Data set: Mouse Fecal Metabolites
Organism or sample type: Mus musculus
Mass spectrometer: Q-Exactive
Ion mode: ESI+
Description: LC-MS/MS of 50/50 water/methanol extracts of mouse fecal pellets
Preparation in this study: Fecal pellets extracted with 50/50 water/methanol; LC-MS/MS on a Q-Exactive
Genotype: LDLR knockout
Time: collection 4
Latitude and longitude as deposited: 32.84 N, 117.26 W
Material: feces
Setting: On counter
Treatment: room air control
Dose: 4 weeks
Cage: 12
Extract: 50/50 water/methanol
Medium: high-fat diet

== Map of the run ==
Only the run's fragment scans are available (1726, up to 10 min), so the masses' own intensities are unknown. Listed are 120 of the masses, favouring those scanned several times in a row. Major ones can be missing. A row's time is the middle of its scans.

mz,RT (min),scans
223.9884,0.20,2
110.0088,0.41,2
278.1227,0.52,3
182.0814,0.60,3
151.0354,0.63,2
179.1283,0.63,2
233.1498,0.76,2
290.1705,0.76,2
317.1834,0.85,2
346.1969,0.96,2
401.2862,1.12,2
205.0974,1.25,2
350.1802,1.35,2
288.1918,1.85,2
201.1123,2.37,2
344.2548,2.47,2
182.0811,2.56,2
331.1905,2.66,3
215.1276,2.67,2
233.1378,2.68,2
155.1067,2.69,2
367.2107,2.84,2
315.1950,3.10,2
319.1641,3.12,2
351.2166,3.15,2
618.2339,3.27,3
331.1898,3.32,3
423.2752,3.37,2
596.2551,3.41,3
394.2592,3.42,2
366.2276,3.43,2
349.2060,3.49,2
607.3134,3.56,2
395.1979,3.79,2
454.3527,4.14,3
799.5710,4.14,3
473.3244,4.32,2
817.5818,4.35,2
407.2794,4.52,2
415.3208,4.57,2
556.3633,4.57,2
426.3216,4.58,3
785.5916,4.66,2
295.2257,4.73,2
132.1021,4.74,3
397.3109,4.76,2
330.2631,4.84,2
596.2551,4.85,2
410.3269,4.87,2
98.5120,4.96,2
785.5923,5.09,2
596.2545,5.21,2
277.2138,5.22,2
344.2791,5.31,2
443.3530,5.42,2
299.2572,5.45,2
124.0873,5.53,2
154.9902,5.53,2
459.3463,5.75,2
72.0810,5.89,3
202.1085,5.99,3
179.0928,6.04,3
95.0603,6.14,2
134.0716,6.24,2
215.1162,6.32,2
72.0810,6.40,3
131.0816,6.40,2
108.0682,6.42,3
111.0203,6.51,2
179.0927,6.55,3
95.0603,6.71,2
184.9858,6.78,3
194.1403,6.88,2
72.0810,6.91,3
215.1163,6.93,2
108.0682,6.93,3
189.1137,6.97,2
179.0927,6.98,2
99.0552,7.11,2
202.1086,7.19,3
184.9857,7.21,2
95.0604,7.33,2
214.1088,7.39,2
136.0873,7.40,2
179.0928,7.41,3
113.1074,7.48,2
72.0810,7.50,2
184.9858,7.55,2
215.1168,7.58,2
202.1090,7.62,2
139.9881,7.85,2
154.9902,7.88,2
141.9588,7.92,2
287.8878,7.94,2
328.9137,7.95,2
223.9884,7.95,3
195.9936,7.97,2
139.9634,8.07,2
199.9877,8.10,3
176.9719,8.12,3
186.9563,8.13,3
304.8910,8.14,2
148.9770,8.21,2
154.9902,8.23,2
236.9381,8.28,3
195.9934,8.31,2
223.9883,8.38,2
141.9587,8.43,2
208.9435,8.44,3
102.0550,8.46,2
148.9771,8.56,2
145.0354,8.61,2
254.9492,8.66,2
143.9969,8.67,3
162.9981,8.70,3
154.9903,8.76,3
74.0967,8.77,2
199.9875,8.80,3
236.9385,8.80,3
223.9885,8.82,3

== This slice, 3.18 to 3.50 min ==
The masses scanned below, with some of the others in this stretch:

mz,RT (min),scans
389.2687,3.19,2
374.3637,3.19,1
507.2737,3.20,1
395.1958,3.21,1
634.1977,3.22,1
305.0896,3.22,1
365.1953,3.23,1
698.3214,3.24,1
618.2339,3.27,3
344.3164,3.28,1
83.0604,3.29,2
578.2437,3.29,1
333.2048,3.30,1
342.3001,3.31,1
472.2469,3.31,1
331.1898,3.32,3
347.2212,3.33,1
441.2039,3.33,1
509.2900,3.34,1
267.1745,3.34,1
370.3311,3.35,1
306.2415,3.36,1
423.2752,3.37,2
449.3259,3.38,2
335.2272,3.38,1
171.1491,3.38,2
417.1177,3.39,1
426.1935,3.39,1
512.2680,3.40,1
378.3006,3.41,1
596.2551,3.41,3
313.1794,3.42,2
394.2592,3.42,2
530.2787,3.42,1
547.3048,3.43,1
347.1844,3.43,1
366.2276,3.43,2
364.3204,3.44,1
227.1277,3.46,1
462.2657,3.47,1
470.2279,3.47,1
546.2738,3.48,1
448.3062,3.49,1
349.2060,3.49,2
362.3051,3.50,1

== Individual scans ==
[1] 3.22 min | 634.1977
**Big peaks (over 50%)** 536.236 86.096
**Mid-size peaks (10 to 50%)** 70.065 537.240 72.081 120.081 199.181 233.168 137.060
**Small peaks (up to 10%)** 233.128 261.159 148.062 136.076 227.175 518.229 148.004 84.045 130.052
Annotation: Fragments with one fitting formula: 136.076 C8H10NO+, 120.081 C8H10N+, 86.096 C5H12N+, 84.045 C4H6NO+, 72.081 C4H10N+, 70.065 C4H8N+. Possible markers: 120.081 (phenylalanine immonium), 86.096 (leucine or isoleucine immonium), 70.065 (proline immonium).

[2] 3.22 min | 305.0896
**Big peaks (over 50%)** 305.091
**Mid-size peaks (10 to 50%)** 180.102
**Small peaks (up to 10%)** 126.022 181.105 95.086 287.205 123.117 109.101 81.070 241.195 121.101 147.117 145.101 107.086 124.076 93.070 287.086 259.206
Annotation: Fragments with one fitting formula: 124.076 C7H10NO+, 123.117 C9H15+, 109.101 C8H13+, 107.086 C8H11+, 95.086 C7H11+, 93.070 C7H9+, 81.070 C6H9+.

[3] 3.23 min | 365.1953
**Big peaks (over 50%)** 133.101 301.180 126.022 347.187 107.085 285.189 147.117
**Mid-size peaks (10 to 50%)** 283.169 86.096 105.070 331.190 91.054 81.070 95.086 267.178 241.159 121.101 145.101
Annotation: Mass differences fit CH2O2 + H2O to 301.180. Fragments with one fitting formula: 147.117 C11H15+, 145.101 C11H13+, 133.101 C10H13+, 107.085 C8H11+, 105.070 C8H9+, 95.086 C7H11+, 91.054 C7H7+, 86.096 C5H12N+, 81.070 C6H9+. Possible markers: 91.054 (benzyl or tropylium), 86.096 (leucine or isoleucine immonium).

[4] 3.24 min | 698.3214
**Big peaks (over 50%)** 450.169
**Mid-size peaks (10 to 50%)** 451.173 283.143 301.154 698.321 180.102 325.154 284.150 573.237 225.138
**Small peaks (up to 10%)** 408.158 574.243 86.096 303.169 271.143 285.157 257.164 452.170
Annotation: C35H48N5O8S+; most likely C35H47N5O8S as [M+H]+. No structure assigned. Confidence 0.85. Likely class: Tetrapyrroles and derivatives.
Annotated peaks: 86.096 C5H12N+ | 180.102 C10H14NO2+ | 257.164 C16H21N2O+ | 408.158 C19H26N3O5S+ | 450.169 C21H28N3O6S+ | 452.170 C25H26NO7+ | 573.237 C28H37N4O7S+ | 574.243 C33H36NO8+ | 698.321 C35H48N5O8S+ (precursor)

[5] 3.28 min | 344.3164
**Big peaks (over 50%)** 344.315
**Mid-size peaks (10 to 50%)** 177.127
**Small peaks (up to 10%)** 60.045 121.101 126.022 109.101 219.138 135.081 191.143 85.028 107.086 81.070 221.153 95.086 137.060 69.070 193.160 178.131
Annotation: Ranked ion formulas (unconfirmed): C20H42NO3+, score 0.21. Fragments with one fitting formula: 109.101 C8H13+, 107.086 C8H11+, 95.086 C7H11+, 85.028 C4H5O2+, 81.070 C6H9+, 69.070 C5H9+, 60.045 C2H6NO+.

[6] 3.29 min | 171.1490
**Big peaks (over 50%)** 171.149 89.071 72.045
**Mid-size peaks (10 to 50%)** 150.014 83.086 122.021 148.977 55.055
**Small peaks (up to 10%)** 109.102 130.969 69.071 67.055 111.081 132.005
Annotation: [M+H]+ of C9H18N2O; best candidate, uncertain: 3-Cyclohexyl-1,1-dimethylurea, CN(C)C(=O)NC1CCCCC1. Confidence 0.62.
Annotated peaks: 55.055 C4H7+ | 67.055 C5H7+ | 69.071 C5H9+ | 72.045 C3H6NO+ | 83.086 C6H11+ | 89.071 C3H9N2O+ | 111.081 C7H11O+ | 171.149 C9H19N2O+ (precursor)
Chance of each structure for C9H18N2O [M+H]+: 3-Cyclohexyl-1,1-dimethylurea, CN(C)C(=O)NC1CCCCC1: 0.62 | something else: 0.38

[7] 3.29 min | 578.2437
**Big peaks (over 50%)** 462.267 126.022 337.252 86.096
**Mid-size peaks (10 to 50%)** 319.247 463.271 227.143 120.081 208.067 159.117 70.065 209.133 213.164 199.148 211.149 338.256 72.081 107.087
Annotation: [M+H-H2O]+ of C26H45NO10S2; a weak lead is 3-Sulfocholyltaurine, CC(CCC(=O)NCCS(=O)(=O)O)C1CCC2C3C(O)CC4CC(OS(=O)(=O)O)CCC4(C)C3CC(O)C12C or something close to it. Confidence 0.52. Likely class: Steroids and steroid derivatives.
Annotated peaks: 70.065 C4H8N+ | 72.081 C4H10N+ | 86.096 C5H12N+ | 120.081 C8H10N+ | 126.022 C2H8NO3S+ | 159.117 C12H15+ | 199.148 C15H19+ | 209.133 C16H17+ | 211.149 C16H19+ | 213.164 C16H21+ | 227.143 C16H19O+ | 337.252 C24H33O+ | 462.267 C22H40NO9+
Chance of each structure: 3-Sulfocholyltaurine, CC(CCC(=O)NCCS(=O)(=O)O)C1CCC2C3C(O)CC4CC(OS(=O)(=O)O)CCC4(C)C3CC(O)C12C as [M+H-H2O]+: 0.20 | CC(CCC(=O)NCCS(=O)(=O)O)C1CCC2C3C(OS(=O)(=O)O)CC4CC(O)CCC4(C)C3CC(O)C12C as [M+H-H2O]+: 0.07 | CC(CCC(=O)NCCS(=O)(=O)O)C1CCC2C3C(O)C=C4CC(OS(=O)(=O)O)CCC4(C)C3CCC12C as [M+H]+: 0.06 | something else: 0.67

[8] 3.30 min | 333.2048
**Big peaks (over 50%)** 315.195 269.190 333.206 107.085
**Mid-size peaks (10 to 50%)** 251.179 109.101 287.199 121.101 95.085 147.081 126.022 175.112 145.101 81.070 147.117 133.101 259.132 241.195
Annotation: C20H29O4+; most likely C20H28O4 as [M+H]+. No structure assigned. Confidence 0.93.
Annotated peaks: 81.070 C6H9+ | 95.085 C7H11+ | 107.085 C8H11+ | 109.101 C8H13+ | 133.101 C10H13+ | 145.101 C11H13+ | 147.081 C10H11O+ | 147.117 C11H15+ | 175.112 C12H15O+ | 241.195 C18H25+ | 251.179 C19H23+ | 259.132 C16H19O3+ | 269.190 C19H25O+ | 287.199 C19H27O2+ | 315.195 C20H27O3+ | 333.206 C20H29O4+ (precursor)

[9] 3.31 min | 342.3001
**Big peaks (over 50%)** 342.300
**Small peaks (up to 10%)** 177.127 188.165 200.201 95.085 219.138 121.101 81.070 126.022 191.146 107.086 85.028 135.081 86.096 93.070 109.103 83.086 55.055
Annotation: The ion is C20H40NO3+. Confidence 0.92.
Annotated peaks: 55.055 C4H7+ | 81.070 C6H9+ | 83.086 C6H11+ | 85.028 C4H5O2+ | 86.096 C5H12N+ | 93.070 C7H9+ | 95.085 C7H11+ | 107.086 C8H11+ | 135.081 C9H11O+ | 177.127 C12H17O+ | 188.165 C10H22NO2+ | 200.201 C12H26NO+ | 342.300 C20H40NO3+ (precursor)

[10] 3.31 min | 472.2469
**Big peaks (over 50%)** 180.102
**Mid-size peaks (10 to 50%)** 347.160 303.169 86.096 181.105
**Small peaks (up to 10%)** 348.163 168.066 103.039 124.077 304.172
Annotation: Fragments with one fitting formula: 103.039 C4H7O3+, 86.096 C5H12N+.

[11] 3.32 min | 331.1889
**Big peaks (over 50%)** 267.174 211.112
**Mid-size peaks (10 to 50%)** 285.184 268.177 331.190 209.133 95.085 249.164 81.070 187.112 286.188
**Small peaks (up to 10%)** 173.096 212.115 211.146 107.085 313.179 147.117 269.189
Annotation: The ion is C20H27O4+. Confidence 1.00. Likely class: Prenol lipids.
Annotated peaks: 81.070 C6H9+ | 95.085 C7H11+ | 107.085 C8H11+ | 147.117 C11H15+ | 173.096 C12H13O+ | 187.112 C13H15O+ | 209.133 C16H17+ | 211.112 C15H15O+ | 249.164 C19H21+ | 267.174 C19H23O+ | 269.189 C19H25O+ | 285.184 C19H25O2+ | 313.179 C20H25O3+ | 331.190 C20H27O4+ (precursor)

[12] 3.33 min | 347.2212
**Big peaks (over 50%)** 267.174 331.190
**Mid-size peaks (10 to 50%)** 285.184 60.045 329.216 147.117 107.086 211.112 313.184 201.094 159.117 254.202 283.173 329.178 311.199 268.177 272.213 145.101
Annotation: C21H31O4+; most likely C21H30O4 as [M+H]+. No structure assigned. Confidence 0.76.
Annotated peaks: 107.086 C8H11+ | 145.101 C11H13+ | 147.117 C11H15+ | 159.117 C12H15+ | 254.202 C19H26+• | 267.174 C19H23O+ | 272.213 C19H28O+• | 285.184 C19H25O2+ | 311.199 C21H27O2+ | 331.190 C20H27O4+
Chance of each structure: Tetrahydrocortisone, CC12CCC(O)CC1CCC1C2C(=O)CC2(C)C1CCC2(O)C(=O)CO as [M+H-H2O]+: 0.10 | CC12CCC3C(C1CCC2=O)C1(CC2CC(=O)CCC23C)OCCO1 as [M+H]+: 0.05 | CC(=O)OC1CCC2(C)C(CCC3C4C=C(O)C(=O)C4(C)CCC32)C1 as [M+H]+: 0.05 | something else: 0.80

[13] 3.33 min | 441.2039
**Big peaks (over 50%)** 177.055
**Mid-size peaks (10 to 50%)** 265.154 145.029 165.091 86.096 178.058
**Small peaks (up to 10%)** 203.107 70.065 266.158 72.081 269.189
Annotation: C24H28N2O6, seen as [M+H]+; assigned to Diferuloyl putrescine, COc1cc(C=CC(=O)NCCCCNC(=O)C=Cc2ccc(O)c(OC)c2)ccc1O. Confidence 0.91. Likely class: Cinnamic acids and derivatives.
Annotated peaks: 70.065 C4H8N+ | 72.081 C4H10N+ | 86.096 C5H12N+ | 145.029 C9H5O2+ | 165.091 C10H13O2+ | 177.055 C10H9O3+ feruloyl acylium | 203.107 C13H15O2+ | 265.154 C14H21N2O3+ | 269.189 C19H25O+
Chance of each structure for C24H28N2O6 [M+H]+: Diferuloyl putrescine, COc1cc(C=CC(=O)NCCCCNC(=O)C=Cc2ccc(O)c(OC)c2)ccc1O: 0.91 | something else: 0.09

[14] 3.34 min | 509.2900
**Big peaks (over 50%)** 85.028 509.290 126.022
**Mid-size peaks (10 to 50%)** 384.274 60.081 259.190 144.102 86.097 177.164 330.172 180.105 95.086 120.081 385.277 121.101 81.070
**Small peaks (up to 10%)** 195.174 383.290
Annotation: C23H45N2O8S+; most likely C23H44N2O8S as [M+H]+. No structure assigned. Confidence 0.95. Likely class: Fatty Acyls.
Annotated peaks: 60.081 C3H10N+ | 81.070 C6H9+ | 85.028 C4H5O2+ | 86.097 C5H12N+ | 95.086 C7H11+ | 120.081 C8H10N+ | 126.022 C2H8NO3S+ | 144.102 C7H14NO2+ | 177.164 C13H21+ | 180.105 C7H18NO2S+ | 195.174 C13H23O+ | 259.190 C14H27O4+ | 330.172 C16H28NO4S+ | 383.290 C21H39N2O4+ | 384.274 C21H38NO5+ | 509.290 C23H45N2O8S+ (precursor)
Chance of each structure for C23H44N2O8S [M+H]+: C[N+](C)(C)CC(CC(=O)[O-])OC(=O)CCCCCCCCCCCCC(=O)NCCS(=O)(=O)O (in silico): 0.22 | something else: 0.78

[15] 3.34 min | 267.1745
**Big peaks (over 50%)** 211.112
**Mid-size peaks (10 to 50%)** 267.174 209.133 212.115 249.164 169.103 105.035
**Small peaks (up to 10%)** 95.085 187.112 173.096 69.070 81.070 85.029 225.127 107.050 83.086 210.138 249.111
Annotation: The ion is C19H23O+. Confidence 0.99.
Annotated peaks: 69.070 C5H9+ | 81.070 C6H9+ | 83.086 C6H11+ | 95.085 C7H11+ | 173.096 C12H13O+ | 187.112 C13H15O+ | 209.133 C16H17+ | 211.112 C15H15O+ | 225.127 C16H17O+ | 249.164 C19H21+ | 267.174 C19H23O+ (precursor)

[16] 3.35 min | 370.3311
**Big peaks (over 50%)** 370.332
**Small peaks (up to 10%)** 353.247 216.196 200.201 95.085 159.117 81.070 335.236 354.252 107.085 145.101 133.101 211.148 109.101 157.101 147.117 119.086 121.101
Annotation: Best ion formula, uncertain: C22H44NO3+. Confidence 0.59.
Annotated peaks: 81.070 C6H9+ | 95.085 C7H11+ | 107.085 C8H11+ | 109.101 C8H13+ | 119.086 C9H11+ | 133.101 C10H13+ | 145.101 C11H13+ | 147.117 C11H15+ | 157.101 C12H13+ | 159.117 C12H15+ | 200.201 C12H26NO+ | 216.196 C12H26NO2+ | 370.332 C22H44NO3+ (precursor)

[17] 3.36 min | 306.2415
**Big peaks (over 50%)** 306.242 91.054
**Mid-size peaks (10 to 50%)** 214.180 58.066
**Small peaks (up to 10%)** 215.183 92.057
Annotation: C19H32NO2+; most likely C19H32NO2 as [M]+. No structure assigned. Confidence 0.97. Likely class: Benzene and substituted derivatives.
Annotated peaks: 58.066 C3H8N+ | 91.054 C7H7+ | 214.180 C12H24NO2+ | 306.242 C19H32NO2+ (precursor)
Chance of each structure for C19H32NO2 [M]+: C[N+](C)(CCCCCCCCCC(=O)O)Cc1ccccc1 (in silico): 0.21 | something else: 0.79

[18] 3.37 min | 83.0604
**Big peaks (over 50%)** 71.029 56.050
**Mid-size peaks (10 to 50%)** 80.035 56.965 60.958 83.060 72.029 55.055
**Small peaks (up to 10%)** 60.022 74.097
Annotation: The ion is C4H7N2+. A better scan would help confirm this. Much of the strong signal is not assigned to this ion.

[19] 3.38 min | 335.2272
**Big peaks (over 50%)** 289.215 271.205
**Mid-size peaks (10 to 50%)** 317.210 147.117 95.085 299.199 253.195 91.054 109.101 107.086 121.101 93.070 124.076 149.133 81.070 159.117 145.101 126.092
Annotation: Fragments with one fitting formula: 126.092 C7H12NO+, 124.076 C7H10NO+, 109.101 C8H13+, 107.086 C8H11+, 95.085 C7H11+, 93.070 C7H9+, 91.054 C7H7+, 81.070 C6H9+. Possible markers: 91.054 (benzyl or tropylium).

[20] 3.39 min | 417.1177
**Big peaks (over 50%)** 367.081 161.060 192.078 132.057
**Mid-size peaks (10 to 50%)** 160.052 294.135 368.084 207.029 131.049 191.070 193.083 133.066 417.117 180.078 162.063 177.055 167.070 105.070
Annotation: [M+H]+ of C21H20O9; a weak lead is Clemiscosin D, COc1cc(C2Oc3c(c(OC)cc4ccc(=O)oc34)OC2CO)cc(OC)c1O or something close to it. Confidence 0.52. Likely class: Coumarinolignans.
Annotated peaks: 105.070 C8H9+ | 131.049 C9H7O+ | 132.057 C9H8O+• | 133.066 C9H9O+ | 160.052 C10H8O2+• | 161.060 C10H9O2+ | 167.070 C9H11O3+ | 177.055 C10H9O3+ | 180.078 C10H12O3+• | 191.070 C11H11O3+ | 192.078 C11H12O3+• | 207.029 C10H7O5+ | 367.081 C20H15O7+ | 417.117 C21H21O9+ (precursor)

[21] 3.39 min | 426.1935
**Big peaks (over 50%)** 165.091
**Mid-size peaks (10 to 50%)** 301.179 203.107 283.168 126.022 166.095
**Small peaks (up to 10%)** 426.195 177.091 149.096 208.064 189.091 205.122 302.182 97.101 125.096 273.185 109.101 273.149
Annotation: C21H32NO6S+; most likely C21H31NO6S as [M+H]+. No structure assigned. Confidence 0.83.
Annotated peaks: 97.101 C7H13+ | 109.101 C8H13+ | 125.096 C8H13O+ | 126.022 C2H8NO3S+ | 149.096 C10H13O+ | 165.091 C10H13O2+ | 177.091 C11H13O2+ | 189.091 C12H13O2+ | 203.107 C13H15O2+ | 205.122 C13H17O2+ | 208.064 C7H14NO4S+ | 273.149 C17H21O3+ | 273.185 C18H25O2+ | 283.168 C19H23O2+ | 301.179 C19H25O3+ | 426.195 C21H32NO6S+ (precursor)

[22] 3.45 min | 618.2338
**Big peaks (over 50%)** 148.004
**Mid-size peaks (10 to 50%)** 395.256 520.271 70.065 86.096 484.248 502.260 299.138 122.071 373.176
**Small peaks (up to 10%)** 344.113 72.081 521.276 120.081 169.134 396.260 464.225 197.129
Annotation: C26H45NNaO10S2+; most likely C26H45NO10S2 as [M+Na]+. No structure assigned. A better scan would help confirm this. Confidence 0.75.
Annotated peaks: 70.065 C4H8N+ | 72.081 C4H10N+ | 86.096 C5H12N+ | 120.081 C8H10N+ | 148.004 C2H7NNaO3S+ | 344.113 C13H23NNaO6S+ | 520.271 C26H43NNaO6S+
Chance of each structure for C26H45NO10S2 [M+Na]+: 3-Sulfocholyltaurine, CC(CCC(=O)NCCS(=O)(=O)O)C1CCC2C3C(O)CC4CC(OS(=O)(=O)O)CCC4(C)C3CC(O)C12C: 0.10 | CC(CCC(=O)NCCS(=O)(=O)O)C1CCC2C3C(OS(=O)(=O)O)CC4CC(O)CCC4(C)C3CC(O)C12C: 0.06 | CC(CCC(=O)NCCS(=O)(=O)O)C1CCC2C3C(OS(=O)(=O)O)C(O)C4CC(O)CCC4(C)C3CCC12C: 0.05 | something else: 0.79

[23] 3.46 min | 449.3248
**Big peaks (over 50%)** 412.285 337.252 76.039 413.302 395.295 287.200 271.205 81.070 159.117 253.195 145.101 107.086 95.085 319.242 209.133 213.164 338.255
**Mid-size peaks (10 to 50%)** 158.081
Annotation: The ion is C27H45O5+. Confidence 0.94. Likely class: Steroids and steroid derivatives. A better scan would help confirm this.
Annotated peaks: 81.070 C6H9+ | 95.085 C7H11+ | 107.086 C8H11+ | 145.101 C11H13+ | 159.117 C12H15+ | 209.133 C16H17+ | 213.164 C16H21+ | 271.205 C19H27O+ | 287.200 C19H27O2+ | 319.242 C24H31+ | 337.252 C24H33O+ | 395.295 C27H39O2+

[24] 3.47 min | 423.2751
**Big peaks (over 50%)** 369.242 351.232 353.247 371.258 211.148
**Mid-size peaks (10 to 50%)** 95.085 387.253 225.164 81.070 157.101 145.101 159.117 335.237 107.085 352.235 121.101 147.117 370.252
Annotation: Ranked ion formulas (unconfirmed): C25H35N4O2+, score 0.26. Mass differences fit 2 H2O to 387.253, 3 H2O to 369.242. Fragments with one fitting formula: 159.117 C12H15+, 157.101 C12H13+, 147.117 C11H15+, 145.101 C11H13+, 107.085 C8H11+, 95.085 C7H11+, 81.070 C6H9+.

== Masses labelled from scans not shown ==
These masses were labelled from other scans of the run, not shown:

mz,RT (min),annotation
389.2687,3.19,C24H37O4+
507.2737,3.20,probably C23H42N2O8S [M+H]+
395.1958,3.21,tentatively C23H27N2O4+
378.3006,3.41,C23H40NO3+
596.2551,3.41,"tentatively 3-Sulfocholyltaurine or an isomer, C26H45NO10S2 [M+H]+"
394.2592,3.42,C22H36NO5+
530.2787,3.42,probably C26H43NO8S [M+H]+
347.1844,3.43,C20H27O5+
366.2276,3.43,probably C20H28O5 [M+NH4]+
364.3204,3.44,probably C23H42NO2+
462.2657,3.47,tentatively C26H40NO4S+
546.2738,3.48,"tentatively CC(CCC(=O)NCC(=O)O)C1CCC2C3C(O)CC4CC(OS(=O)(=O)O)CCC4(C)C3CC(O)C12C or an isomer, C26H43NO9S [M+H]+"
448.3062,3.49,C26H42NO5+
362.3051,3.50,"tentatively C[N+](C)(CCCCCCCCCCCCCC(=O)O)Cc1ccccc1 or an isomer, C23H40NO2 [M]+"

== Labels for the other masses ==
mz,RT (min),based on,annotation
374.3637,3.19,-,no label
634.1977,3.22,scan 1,no label
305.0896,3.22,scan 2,no label
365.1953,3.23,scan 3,no label
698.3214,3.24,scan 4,probably C35H47N5O8S [M+H]+
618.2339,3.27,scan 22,probably C26H45NO10S2 [M+Na]+
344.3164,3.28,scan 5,no label
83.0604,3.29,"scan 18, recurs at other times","probably C4H7N2+ (the spectrum may be mixed) (perhaps background, or a peak's tail)"
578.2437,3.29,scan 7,"tentatively 3-Sulfocholyltaurine or an isomer, C26H45NO10S2 [M+H-H2O]+"
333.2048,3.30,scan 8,probably C20H28O4 [M+H]+
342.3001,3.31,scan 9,C20H40NO3+
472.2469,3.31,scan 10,no label
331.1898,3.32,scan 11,C20H27O4+
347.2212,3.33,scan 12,probably C21H30O4 [M+H]+
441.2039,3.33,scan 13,"Diferuloyl putrescine, C24H28N2O6 [M+H]+"
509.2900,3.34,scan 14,probably C23H44N2O8S [M+H]+
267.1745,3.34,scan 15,C19H23O+
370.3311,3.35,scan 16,tentatively C22H44NO3+
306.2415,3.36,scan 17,probably C19H32NO2 [M]+
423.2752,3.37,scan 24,no label
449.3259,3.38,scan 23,probably C27H45O5+
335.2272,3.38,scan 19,no label
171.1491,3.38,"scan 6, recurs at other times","tentatively 3-Cyclohexyl-1,1-dimethylurea, C9H18N2O [M+H]+ (perhaps background, or a peak's tail)"
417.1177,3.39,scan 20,"tentatively Clemiscosin D or an isomer, C21H20O9 [M+H]+"
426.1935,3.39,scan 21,probably C21H31NO6S [M+H]+
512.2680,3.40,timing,probably [M+H-H2O]+ of the molecule that gives 530.2787 (C26H43NO8S)
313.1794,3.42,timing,probably [M+H-2H2O]+ of the molecule that gives 366.2276 (C20H28O5)
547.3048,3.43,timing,probably [M+NH4]+ of the molecule that gives 530.2787 (C26H43NO8S)
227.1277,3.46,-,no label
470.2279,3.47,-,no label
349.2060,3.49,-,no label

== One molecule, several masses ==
- At 3.42 min, 3 masses probably come from one molecule, C26H43NO8S: 530.2787 [M+H]+, 547.3048 [M+NH4]+ and 512.2680 [M+H-H2O]+.
- At 3.43 min, 2 masses probably come from one molecule, C20H28O5: 366.2276 [M+NH4]+ and 313.1794 [M+H-2H2O]+.